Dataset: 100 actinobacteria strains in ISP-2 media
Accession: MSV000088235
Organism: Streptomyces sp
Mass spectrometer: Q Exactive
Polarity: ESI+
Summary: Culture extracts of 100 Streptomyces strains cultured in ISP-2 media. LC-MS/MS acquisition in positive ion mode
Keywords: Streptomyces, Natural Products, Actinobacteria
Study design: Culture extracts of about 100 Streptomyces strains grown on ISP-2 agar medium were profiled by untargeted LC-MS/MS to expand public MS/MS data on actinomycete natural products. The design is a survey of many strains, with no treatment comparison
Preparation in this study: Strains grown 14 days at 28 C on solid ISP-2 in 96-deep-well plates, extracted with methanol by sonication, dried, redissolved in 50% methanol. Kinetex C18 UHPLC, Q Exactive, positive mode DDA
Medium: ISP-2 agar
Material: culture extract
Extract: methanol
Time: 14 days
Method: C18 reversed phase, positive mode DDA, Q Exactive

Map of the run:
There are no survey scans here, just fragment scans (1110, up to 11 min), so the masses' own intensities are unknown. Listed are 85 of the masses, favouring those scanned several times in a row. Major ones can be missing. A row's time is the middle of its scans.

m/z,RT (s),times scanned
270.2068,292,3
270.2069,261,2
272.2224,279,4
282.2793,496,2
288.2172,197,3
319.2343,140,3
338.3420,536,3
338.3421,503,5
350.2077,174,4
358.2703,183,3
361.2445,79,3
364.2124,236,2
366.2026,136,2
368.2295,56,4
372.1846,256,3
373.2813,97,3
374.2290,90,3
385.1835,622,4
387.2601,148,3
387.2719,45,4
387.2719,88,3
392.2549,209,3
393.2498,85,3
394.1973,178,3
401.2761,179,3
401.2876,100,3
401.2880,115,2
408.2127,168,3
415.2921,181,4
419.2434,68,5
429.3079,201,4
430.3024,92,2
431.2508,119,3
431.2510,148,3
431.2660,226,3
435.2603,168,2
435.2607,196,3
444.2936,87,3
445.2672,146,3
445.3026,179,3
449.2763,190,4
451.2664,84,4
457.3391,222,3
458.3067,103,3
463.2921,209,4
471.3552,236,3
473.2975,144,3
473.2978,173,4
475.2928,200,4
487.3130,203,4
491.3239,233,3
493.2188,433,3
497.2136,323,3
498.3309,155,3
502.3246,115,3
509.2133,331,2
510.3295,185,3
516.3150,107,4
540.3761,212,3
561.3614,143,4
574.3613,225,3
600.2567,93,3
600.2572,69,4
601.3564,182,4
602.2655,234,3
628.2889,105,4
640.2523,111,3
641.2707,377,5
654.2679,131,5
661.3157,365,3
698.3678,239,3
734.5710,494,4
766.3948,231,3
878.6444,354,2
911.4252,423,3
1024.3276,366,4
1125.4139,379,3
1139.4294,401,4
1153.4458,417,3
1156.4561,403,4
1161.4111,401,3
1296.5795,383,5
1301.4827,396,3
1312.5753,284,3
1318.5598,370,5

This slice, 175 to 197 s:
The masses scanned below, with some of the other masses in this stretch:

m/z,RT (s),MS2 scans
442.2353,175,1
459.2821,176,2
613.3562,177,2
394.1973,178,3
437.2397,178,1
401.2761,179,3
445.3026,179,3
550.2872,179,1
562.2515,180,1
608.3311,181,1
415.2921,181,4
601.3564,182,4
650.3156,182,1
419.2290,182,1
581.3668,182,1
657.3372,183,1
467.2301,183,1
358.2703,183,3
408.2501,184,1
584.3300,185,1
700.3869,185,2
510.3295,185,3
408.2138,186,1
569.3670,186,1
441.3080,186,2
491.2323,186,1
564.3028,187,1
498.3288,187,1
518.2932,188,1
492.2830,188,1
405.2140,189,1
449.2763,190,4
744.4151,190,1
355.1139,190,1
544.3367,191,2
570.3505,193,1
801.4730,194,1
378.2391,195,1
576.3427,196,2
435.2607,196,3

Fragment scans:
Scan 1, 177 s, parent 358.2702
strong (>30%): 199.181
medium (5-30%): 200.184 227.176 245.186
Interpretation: C18H36N3O4+; most likely C18H35N3O4 as [M+H]+. No structure assigned. Confidence 0.99.
Peak formulas, by exact mass: 245.186: C12H25N2O3+ loss of C6H11NO; 227.176: C12H23N2O2+ loss of C6H13NO2; 199.181: C11H23N2O+ loss of C7H13NO3
Structure candidates for C18H35N3O4 [M+H]+, most likely first: Leu-leu-leu, CC(C)CC(N)C(=O)NC(CC(C)C)C(=O)NC(CC(C)C)C(=O)O: 0.17; Ile-Ile-Ile, CCC(C)C(N)C(=O)NC(C(=O)NC(C(=O)O)C(C)CC)C(C)CC: 0.03; other: 0.80

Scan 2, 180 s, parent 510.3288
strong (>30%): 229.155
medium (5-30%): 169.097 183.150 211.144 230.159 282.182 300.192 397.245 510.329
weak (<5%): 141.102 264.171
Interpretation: C25H44N5O6+; most likely C25H43N5O6 as [M+H]+. No structure assigned. Confidence 0.99.
Peak formulas, by exact mass: 510.329: C25H44N5O6+ precursor; 397.245: C19H33N4O5+ loss of C6H11NO; 300.192: C14H26N3O4+; 282.182: C14H24N3O3+; 229.155: C11H21N2O3+; 211.144: C11H19N2O2+; 183.150: C10H19N2O+; 169.097: C8H13N2O2+; 141.102: C7H13N2O+

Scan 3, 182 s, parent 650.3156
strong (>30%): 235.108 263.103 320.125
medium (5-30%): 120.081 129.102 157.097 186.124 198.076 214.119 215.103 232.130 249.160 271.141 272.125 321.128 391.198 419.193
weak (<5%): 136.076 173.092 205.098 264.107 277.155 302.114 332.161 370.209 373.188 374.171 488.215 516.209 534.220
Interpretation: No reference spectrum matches. Formula candidates: C29H44N7O10+ 0.09. Fragments with one fitting formula: 157.097 C7H13N2O2+, 129.102 C6H13N2O+, 120.081 C8H10N+.

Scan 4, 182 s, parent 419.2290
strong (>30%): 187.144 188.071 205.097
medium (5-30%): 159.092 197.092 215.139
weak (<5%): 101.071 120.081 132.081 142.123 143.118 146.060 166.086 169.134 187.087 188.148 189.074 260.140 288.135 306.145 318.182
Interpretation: C21H31N4O5+; most likely C21H30N4O5 as [M+H]+. No structure assigned. Confidence 0.97.
Peak formulas, by exact mass: 306.145: C15H20N3O4+ loss of C6H11NO; 260.140: C14H18N3O2+ loss of C7H13NO3; 215.139: C10H19N2O3+; 205.097: C11H13N2O2+; 197.092: C9H13N2O3+; 188.071: C11H10NO2+; 187.144: C9H19N2O2+; 159.092: C10H11N2+; 120.081: C8H10N+
Structure candidates for C21H30N4O5 [M+H]+, most likely first: CC(C)CC(NC(=O)C(N)C(C)O)C(=O)NC(Cc1c[nH]c2ccccc12)C(=O)O: 0.06; CCC(C)C(NC(=O)C(N)C(C)O)C(=O)NC(Cc1c[nH]c2ccccc12)C(=O)O: 0.05; other: 0.89

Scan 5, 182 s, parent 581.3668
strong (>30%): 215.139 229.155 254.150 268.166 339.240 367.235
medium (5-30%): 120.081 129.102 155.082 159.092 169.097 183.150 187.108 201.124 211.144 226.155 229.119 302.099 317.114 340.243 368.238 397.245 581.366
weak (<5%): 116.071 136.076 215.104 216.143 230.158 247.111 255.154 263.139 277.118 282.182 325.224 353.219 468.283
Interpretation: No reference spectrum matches. Formula candidates: C28H49N6O7+ 0.58. If right, neutral C28H48N6O7, [M+H]+. Assuming C28H49N6O7+: peaks explained: 468.283 C22H38N5O6+, 397.245 C19H33N4O5+, 367.235 C18H31N4O4+, 339.240 C17H31N4O3+, 325.224 C16H29N4O3+, 302.099 C11H16N3O7+, 277.118 C14H17N2O4+, 268.166 C13H22N3O3+, 254.150 C12H20N3O3+, 247.111 C18H15O+, 229.155 C11H21N2O3+, 229.119 C10H17N2O4+, 226.155 C11H20N3O2+, 215.139 C10H19N2O3+, 211.144 C11H19N2O2+, 201.124 C9H17N2O3+, 187.108 C8H15N2O3+, 183.150 C10H19N2O+, 169.097 C8H13N2O2+, 159.092 C10H11N2+, 155.082 C7H11N2O2+, 136.076 C8H10NO+, 129.102 C6H13N2O+, 120.081 C8H10N+.

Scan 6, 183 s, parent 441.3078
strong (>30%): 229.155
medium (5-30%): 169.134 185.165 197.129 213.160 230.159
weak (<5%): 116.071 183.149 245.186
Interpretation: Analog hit: diprotin A | CCC(C)C(N)C(=O)N1CCCC1C(=O)NC(C(=O)O)C(C)CC | [M+H]+ | delta +99.0684 | +C5H9NO. So [M+H]+ of C22H40N4O5. The link is tentative.
Peak formulas, by exact mass: 229.155: C11H21N2O3+; 197.129: C10H17N2O2+; 185.165: C10H21N2O+; 183.149: C10H19N2O+; 169.134: C9H17N2O+; 116.071: C5H10NO2+

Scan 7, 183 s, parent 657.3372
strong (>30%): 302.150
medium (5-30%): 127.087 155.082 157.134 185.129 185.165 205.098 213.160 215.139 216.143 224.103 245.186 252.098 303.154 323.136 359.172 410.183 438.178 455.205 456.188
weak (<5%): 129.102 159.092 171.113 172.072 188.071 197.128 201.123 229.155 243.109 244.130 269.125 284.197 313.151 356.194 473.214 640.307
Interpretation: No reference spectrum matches. No confident formula. Fragments with one fitting formula: 157.134 C8H17N2O+, 155.082 C7H11N2O2+, 127.087 C6H11N2O+.

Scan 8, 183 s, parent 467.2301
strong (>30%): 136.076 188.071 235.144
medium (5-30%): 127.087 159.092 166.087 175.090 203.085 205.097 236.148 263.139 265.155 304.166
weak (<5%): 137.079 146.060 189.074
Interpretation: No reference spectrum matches. Formula candidates: C25H31N4O5+ 0.13. Fragments with one fitting formula: 166.087 C9H12NO2+, 159.092 C10H11N2+, 136.076 C8H10NO+, 127.087 C6H11N2O+. Often a marker: 136.076 (tyrosine immonium); isomers are possible.

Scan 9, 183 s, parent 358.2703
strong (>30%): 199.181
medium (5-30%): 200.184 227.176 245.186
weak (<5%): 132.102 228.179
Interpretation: C18H36N3O4+; most likely C18H35N3O4 as [M+H]+. No structure assigned. Confidence 0.99.
Peak formulas, by exact mass: 245.186: C12H25N2O3+ loss of C6H11NO; 227.176: C12H23N2O2+ loss of C6H13NO2; 199.181: C11H23N2O+ loss of C7H13NO3
Structure candidates for C18H35N3O4 [M+H]+, most likely first: Leu-leu-leu, CC(C)CC(N)C(=O)NC(CC(C)C)C(=O)NC(CC(C)C)C(=O)O: 0.17; Ile-Ile-Ile, CCC(C)C(N)C(=O)NC(C(=O)NC(C(=O)O)C(C)CC)C(C)CC: 0.03; other: 0.80

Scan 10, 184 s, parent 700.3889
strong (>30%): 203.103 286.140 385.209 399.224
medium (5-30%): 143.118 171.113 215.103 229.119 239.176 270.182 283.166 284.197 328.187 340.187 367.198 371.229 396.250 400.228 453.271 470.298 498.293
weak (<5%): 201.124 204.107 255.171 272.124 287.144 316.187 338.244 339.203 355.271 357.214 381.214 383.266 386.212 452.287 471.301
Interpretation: C31H54N7O11+; most likely C31H53N7O11 as [M+H]+. No structure assigned. Confidence 0.74.
Peak formulas, by exact mass: 399.224: C18H31N4O6+; 396.250: C20H34N3O5+; 385.209: C17H29N4O6+; 371.229: C17H31N4O5+; 367.198: C17H27N4O5+; 357.214: C16H29N4O5+; 355.271: C18H35N4O3+; 339.203: C16H27N4O4+; 338.244: C18H32N3O3+; 328.187: C15H26N3O5+; 316.187: C14H26N3O5+; 286.140: C12H20N3O5+; 284.197: C14H26N3O3+; 283.166: C14H23N2O4+; 270.182: C13H24N3O3+; 239.176: C13H23N2O2+; 229.119: C10H17N2O4+; 215.103: C9H15N2O4+; 203.103: C8H15N2O4+; 171.113: C8H15N2O2+; 143.118: C7H15N2O+

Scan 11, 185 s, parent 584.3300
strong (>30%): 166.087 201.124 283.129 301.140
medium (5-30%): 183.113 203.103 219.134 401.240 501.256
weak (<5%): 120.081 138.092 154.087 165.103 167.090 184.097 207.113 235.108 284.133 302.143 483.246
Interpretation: The ion is C27H46N5O9+. Confidence 0.97.
Peak formulas, by exact mass: 501.256: C22H37N4O9+ loss of C5H9N; 401.240: C18H33N4O6+ loss of C9H13NO3; 301.140: C13H21N2O6+; 283.129: C13H19N2O5+; 219.134: C9H19N2O4+; 203.103: C8H15N2O4+; 201.124: C9H17N2O3+; 183.113: C9H15N2O2+; 166.087: C9H12NO2+

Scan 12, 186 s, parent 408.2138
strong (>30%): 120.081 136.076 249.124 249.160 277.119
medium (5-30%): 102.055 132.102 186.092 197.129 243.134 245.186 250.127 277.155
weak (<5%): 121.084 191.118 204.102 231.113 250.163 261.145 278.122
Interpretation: [M+H]+ of C20H29N3O6; a weak lead is Phe-Leu-Glu, CC(C)CC(NC(=O)C(N)Cc1ccccc1)C(=O)NC(CCC(=O)O)C(=O)O or something close to it. Confidence 0.51.
Peak formulas, by exact mass: 277.155: C15H21N2O3+ loss of C5H9NO3; 277.119: C14H17N2O4+ loss of C6H13NO2; 249.160: C14H21N2O2+ loss of C6H9NO4; 249.124: C13H17N2O3+ loss of C7H13NO3; 245.186: C12H25N2O3+ loss of C8H5NO3; 243.134: C11H19N2O4+ loss of C9H11NO2; 197.129: C10H17N2O2+; 186.092: C12H12NO+; 136.076: C8H10NO+; 132.102: C6H14NO2+; 120.081: C8H10N+; 102.055: C4H8NO2+

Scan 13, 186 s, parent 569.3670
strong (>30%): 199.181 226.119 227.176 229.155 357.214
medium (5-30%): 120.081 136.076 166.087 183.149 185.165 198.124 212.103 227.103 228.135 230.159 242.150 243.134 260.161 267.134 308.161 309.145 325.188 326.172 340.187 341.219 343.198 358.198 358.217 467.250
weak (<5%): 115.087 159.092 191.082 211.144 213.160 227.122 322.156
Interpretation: C27H49N6O7+; most likely C27H48N6O7 as [M+H]+. No structure assigned. Confidence 0.99.
Peak formulas, by exact mass: 467.250: C22H35N4O7+ loss of C5H14N2; 358.198: C16H28N3O6+; 357.214: C16H29N4O5+; 343.198: C15H27N4O5+; 341.219: C16H29N4O4+; 340.187: C16H26N3O5+; 326.172: C15H24N3O5+; 325.188: C15H25N4O4+; 309.145: C15H21N2O5+; 308.161: C15H22N3O4+; 267.134: C13H19N2O4+; 260.161: C11H22N3O4+; 243.134: C11H19N2O4+; 242.150: C11H20N3O3+; 229.155: C11H21N2O3+; 228.135: C10H18N3O3+; 227.176: C12H23N2O2+; 226.119: C10H16N3O3+; 213.160: C11H21N2O2+; 212.103: C9H14N3O3+; 211.144: C11H19N2O2+; 199.181: C11H23N2O+; 198.124: C9H16N3O2+; 191.082: C10H11N2O2+; 185.165: C10H21N2O+; 183.149: C10H19N2O+; 166.087: C9H12NO2+; 136.076: C8H10NO+; 120.081: C8H10N+; 115.087: C5H11N2O+

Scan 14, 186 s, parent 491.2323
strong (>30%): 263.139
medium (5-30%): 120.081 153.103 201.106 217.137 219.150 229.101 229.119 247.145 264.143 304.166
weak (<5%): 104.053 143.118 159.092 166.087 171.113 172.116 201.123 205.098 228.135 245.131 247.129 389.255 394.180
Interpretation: C24H35N4O5S+; most likely C24H34N4O5S as [M+H]+. No structure assigned. Confidence 1.00. Likely class: Polypeptides.
Peak formulas, by exact mass: 304.166: C16H22N3O3+ loss of C8H13NO2S; 263.139: C14H19N2O3+; 247.145: C14H19N2O2+; 229.119: C10H17N2O4+; 219.150: C13H19N2O+; 217.137: C10H21N2OS+; 201.123: C9H17N2O3+; 201.106: C9H17N2OS+; 171.113: C8H15N2O2+; 159.092: C10H11N2+; 153.103: C8H13N2O+; 143.118: C7H15N2O+; 120.081: C8H10N+
Structure candidates for C24H34N4O5S [M+H]+, most likely first: CSCCC(NC(=O)C1CCCN1)C(=O)N1CCCC1C(=O)NC(Cc1ccccc1)C(=O)O (in silico): 0.10; other: 0.90

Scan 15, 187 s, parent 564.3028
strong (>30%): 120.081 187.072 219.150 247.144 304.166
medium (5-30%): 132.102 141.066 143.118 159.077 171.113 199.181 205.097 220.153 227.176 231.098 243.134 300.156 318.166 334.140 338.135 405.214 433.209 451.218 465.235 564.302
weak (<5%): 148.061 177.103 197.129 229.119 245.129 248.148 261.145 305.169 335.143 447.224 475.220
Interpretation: C27H42N5O8+; most likely C27H41N5O8 as [M+H]+. No structure assigned. Confidence 1.00.
Peak formulas, by exact mass: 564.302: C27H42N5O8+ precursor; 465.235: C22H33N4O7+ loss of C5H9NO; 433.209: C21H29N4O6+ loss of C6H13NO2; 405.214: C20H29N4O5+ loss of C7H13NO3; 338.135: C15H20N3O6+; 334.140: C16H20N3O5+; 318.166: C13H24N3O6+; 304.166: C16H22N3O3+; 300.156: C13H22N3O5+; 261.145: C11H21N2O5+; 247.144: C14H19N2O2+; 245.129: C14H17N2O2+; 243.134: C11H19N2O4+; 231.098: C9H15N2O5+; 227.176: C12H23N2O2+; 219.150: C13H19N2O+; 205.097: C11H13N2O2+; 199.181: C11H23N2O+; 197.129: C10H17N2O2+; 187.072: C7H11N2O4+; 171.113: C8H15N2O2+; 159.077: C6H11N2O3+; 143.118: C7H15N2O+; 141.066: C6H9N2O2+; 132.102: C6H14NO2+; 120.081: C8H10N+

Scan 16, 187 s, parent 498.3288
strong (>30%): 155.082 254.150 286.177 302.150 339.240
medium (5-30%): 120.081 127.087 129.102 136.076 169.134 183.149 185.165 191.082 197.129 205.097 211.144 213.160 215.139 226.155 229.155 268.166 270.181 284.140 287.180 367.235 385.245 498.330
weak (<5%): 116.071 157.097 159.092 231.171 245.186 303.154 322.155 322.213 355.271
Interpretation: C24H44N5O6+; most likely C24H43N5O6 as [M+H]+. No structure assigned. Confidence 0.92.
Peak formulas, by exact mass: 498.330: C24H44N5O6+ precursor; 385.245: C18H33N4O5+ loss of C6H11NO; 367.235: C18H31N4O4+ loss of C6H13NO2; 339.240: C17H31N4O3+ loss of C7H13NO3; 322.213: C17H28N3O3+ loss of C7H16N2O3; 286.177: C13H24N3O4+; 270.181: C13H24N3O3+; 268.166: C13H22N3O3+; 254.150: C12H20N3O3+; 245.186: C12H25N2O3+; 231.171: C11H23N2O3+; 229.155: C11H21N2O3+; 226.155: C11H20N3O2+; 215.139: C10H19N2O3+; 213.160: C11H21N2O2+; 211.144: C11H19N2O2+; 205.097: C11H13N2O2+; 197.129: C10H17N2O2+; 191.082: C10H11N2O2+; 185.165: C10H21N2O+; 183.149: C10H19N2O+; 169.134: C9H17N2O+; 155.082: C7H11N2O2+; 136.076: C8H10NO+; 129.102: C6H13N2O+; 127.087: C6H11N2O+; 120.081: C8H10N+; 116.071: C5H10NO2+

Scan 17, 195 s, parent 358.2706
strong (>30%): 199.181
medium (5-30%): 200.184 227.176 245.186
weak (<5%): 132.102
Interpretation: C18H36N3O4+; most likely C18H35N3O4 as [M+H]+. No structure assigned. Confidence 0.99.
Peak formulas, by exact mass: 245.186: C12H25N2O3+ loss of C6H11NO; 227.176: C12H23N2O2+ loss of C6H13NO2; 199.181: C11H23N2O+ loss of C7H13NO3
Structure candidates for C18H35N3O4 [M+H]+, most likely first: Leu-leu-leu, CC(C)CC(N)C(=O)NC(CC(C)C)C(=O)NC(CC(C)C)C(=O)O: 0.17; Ile-Ile-Ile, CCC(C)C(N)C(=O)NC(C(=O)NC(C(=O)O)C(C)CC)C(C)CC: 0.03; other: 0.80

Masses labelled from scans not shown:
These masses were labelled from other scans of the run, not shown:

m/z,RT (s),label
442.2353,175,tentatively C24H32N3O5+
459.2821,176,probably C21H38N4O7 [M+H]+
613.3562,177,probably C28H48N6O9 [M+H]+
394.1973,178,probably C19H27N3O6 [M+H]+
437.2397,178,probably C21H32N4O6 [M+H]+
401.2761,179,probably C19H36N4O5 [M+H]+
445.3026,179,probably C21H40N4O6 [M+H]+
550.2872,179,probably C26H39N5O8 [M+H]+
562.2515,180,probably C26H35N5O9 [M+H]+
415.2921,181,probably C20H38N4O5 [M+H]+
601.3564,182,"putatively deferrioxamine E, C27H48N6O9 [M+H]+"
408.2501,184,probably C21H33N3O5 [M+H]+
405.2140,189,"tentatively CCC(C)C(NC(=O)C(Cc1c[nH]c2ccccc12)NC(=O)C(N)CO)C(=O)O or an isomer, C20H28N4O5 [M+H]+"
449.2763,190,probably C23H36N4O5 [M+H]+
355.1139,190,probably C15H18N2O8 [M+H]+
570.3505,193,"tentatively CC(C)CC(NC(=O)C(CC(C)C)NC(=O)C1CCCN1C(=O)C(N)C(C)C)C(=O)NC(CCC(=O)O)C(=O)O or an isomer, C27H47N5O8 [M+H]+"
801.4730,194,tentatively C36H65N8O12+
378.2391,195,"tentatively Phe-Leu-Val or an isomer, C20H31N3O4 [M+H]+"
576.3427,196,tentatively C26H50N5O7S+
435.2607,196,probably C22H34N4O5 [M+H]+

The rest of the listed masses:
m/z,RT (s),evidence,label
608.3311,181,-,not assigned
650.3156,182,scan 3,not assigned
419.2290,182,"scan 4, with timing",probably [M+H-H2O]+ of the molecule that gives 437.2397 (C21H32N4O6)
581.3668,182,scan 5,not assigned
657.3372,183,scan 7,not assigned
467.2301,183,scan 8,not assigned
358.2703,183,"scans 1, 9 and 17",probably C18H35N3O4 [M+H]+
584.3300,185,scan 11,C27H46N5O9+
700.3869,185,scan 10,probably C31H53N7O11 [M+H]+
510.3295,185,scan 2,probably C25H43N5O6 [M+H]+
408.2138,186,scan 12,"tentatively Phe-Leu-Glu or an isomer, C20H29N3O6 [M+H]+"
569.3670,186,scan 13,probably C27H48N6O7 [M+H]+
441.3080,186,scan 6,probably C22H40N4O5 [M+H]+
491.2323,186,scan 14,probably C24H34N4O5S [M+H]+
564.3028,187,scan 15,probably C27H41N5O8 [M+H]+
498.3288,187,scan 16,probably C24H43N5O6 [M+H]+
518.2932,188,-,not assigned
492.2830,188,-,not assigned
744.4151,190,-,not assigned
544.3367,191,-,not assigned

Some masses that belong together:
- At 178 s, 2 masses probably come from one molecule, C21H32N4O6: 437.2397 [M+H]+ and 419.2290 [M+H-H2O]+.